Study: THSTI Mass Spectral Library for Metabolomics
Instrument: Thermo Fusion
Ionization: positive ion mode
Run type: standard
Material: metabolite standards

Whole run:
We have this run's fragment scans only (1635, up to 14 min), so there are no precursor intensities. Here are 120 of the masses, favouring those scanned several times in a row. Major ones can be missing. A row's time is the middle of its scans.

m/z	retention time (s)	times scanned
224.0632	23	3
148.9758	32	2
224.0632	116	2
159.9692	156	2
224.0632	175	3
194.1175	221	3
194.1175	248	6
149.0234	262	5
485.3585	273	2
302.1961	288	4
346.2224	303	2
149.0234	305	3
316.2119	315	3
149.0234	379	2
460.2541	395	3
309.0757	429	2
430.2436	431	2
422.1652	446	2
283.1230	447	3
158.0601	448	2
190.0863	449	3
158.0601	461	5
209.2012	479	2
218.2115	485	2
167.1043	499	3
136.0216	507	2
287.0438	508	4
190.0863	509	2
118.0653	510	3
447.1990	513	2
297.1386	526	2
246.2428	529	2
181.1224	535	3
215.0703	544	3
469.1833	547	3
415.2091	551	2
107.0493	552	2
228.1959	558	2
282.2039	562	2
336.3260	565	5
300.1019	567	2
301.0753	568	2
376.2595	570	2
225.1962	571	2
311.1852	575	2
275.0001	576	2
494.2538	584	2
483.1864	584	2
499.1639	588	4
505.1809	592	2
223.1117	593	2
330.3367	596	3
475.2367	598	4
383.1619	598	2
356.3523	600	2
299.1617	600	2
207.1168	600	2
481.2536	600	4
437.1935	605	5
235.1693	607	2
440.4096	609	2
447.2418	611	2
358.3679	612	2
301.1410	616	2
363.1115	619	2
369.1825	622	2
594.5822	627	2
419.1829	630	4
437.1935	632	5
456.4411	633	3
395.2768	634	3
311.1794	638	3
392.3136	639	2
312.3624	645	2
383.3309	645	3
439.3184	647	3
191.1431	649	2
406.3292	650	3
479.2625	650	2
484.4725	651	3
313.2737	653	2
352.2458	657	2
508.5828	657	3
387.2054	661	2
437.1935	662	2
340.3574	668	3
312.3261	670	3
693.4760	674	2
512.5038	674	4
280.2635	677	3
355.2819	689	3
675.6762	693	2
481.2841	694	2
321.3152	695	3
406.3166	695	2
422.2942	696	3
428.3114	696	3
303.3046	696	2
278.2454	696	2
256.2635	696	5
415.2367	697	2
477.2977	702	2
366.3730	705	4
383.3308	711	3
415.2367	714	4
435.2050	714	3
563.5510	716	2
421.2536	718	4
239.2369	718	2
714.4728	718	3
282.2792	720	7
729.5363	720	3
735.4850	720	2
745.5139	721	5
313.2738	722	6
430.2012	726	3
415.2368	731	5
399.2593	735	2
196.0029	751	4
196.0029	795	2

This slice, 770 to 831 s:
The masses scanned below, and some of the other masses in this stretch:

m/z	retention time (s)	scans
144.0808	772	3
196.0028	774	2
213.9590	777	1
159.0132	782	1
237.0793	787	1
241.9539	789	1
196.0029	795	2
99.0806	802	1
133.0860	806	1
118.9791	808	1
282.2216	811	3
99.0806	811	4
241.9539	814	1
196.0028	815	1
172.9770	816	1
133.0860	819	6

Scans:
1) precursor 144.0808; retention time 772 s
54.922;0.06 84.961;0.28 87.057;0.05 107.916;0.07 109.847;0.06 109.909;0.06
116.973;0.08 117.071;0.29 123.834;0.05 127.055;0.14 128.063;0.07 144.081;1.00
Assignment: The ion is C10H10N+. A better scan would help confirm this.

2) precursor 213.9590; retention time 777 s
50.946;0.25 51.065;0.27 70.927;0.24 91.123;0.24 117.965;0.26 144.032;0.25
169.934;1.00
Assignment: Reads as inorganic or metal-containing ion. Estimated probability 0.65.

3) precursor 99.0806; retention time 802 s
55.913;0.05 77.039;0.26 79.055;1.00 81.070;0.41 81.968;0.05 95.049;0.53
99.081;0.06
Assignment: Likely formula C6H10O ([M+H]+, ion C6H11O+).

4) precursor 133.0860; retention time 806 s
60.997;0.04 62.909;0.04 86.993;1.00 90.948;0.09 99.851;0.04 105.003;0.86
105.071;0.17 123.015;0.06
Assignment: Ion formula probably C6H13O3+. Some main peaks are unassigned, so the spectrum may be mixed.

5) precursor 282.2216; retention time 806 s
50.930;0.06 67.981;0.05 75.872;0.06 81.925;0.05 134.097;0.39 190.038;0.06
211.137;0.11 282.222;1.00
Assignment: Likely formula C20H27N ([M+H]+, ion C20H28N+). Estimated probability 0.84.
Peaks:
m/z 134.097 C9H12N+
m/z 211.137 C15H17N+•
m/z 282.222 C20H28N+ (precursor)

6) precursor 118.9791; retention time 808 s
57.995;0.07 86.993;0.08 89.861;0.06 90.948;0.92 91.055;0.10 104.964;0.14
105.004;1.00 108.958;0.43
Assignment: Reads as inorganic or metal-containing ion. Estimated probability 0.80.

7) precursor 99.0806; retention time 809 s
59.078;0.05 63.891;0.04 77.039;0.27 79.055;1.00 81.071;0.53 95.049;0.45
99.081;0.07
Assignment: Likely formula C6H10O ([M+H]+, ion C6H11O+).

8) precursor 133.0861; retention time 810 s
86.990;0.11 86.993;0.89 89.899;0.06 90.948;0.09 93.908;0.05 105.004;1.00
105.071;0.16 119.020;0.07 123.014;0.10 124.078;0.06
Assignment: The ion is C6H13O3+. A better scan would help confirm this. Some main peaks are unassigned, so the spectrum may be mixed.

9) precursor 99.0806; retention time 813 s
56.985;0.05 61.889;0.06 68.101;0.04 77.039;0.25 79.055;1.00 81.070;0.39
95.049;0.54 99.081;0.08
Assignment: Likely formula C6H10O ([M+H]+, ion C6H11O+).

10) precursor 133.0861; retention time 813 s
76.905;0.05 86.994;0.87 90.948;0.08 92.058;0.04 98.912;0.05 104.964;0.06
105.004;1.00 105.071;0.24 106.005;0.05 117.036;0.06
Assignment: Ion formula probably C6H13O3+. Some main peaks are unassigned, so the spectrum may be mixed.

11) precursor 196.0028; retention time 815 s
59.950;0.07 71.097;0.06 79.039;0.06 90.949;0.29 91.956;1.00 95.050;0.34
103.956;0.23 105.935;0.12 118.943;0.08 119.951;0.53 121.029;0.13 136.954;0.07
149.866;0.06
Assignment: Reads as inorganic or metal-containing ion. Estimated probability 0.80.

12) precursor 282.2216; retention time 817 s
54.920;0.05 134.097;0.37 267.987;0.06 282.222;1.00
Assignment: Likely formula C20H27N ([M+H]+, ion C20H28N+). Estimated probability 0.87.
Peaks:
m/z 134.097 C9H12N+
m/z 282.222 C20H28N+ (precursor)

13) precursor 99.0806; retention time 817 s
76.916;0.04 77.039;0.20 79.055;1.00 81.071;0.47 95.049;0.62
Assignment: Likely formula C6H10O ([M+H]+, ion C6H11O+).

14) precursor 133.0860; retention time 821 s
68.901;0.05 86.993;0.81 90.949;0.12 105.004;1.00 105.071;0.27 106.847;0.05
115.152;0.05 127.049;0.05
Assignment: Ion formula probably C6H13O3+. Some main peaks are unassigned, so the spectrum may be mixed.

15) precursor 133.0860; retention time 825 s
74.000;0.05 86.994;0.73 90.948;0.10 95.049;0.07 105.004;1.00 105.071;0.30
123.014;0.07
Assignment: Ion formula probably C6H13O3+. Some main peaks are unassigned, so the spectrum may be mixed.

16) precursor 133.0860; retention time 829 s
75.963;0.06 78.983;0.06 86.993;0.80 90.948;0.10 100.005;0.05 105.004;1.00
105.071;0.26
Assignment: Ion formula probably C6H13O3+. Some main peaks are unassigned, so the spectrum may be mixed.

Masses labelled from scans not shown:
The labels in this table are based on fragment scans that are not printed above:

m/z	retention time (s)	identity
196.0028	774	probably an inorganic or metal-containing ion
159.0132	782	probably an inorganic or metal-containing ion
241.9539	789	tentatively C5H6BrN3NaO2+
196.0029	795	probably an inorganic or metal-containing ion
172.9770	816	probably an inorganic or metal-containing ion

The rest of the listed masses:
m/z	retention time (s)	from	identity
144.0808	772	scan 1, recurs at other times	probably C10H10N+ (perhaps background, or a peak's tail)
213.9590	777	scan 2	probably an inorganic or metal-containing ion
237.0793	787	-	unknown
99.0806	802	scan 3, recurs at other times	probably C6H10O [M+H]+ (perhaps background, or a peak's tail)
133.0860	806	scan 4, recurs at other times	tentatively C6H13O3+ (the spectrum may be mixed) (perhaps background, or a peak's tail)
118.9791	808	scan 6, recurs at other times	probably an inorganic or metal-containing ion (perhaps background, or a peak's tail)
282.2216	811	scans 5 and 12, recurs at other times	probably C20H27N [M+H]+ (perhaps background, or a peak's tail)
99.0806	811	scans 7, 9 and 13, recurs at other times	probably C6H10O [M+H]+ (perhaps background, or a peak's tail)
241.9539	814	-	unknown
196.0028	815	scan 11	probably an inorganic or metal-containing ion
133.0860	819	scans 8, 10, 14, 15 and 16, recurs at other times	probably C6H13O3+ (the spectrum may be mixed) (perhaps background, or a peak's tail)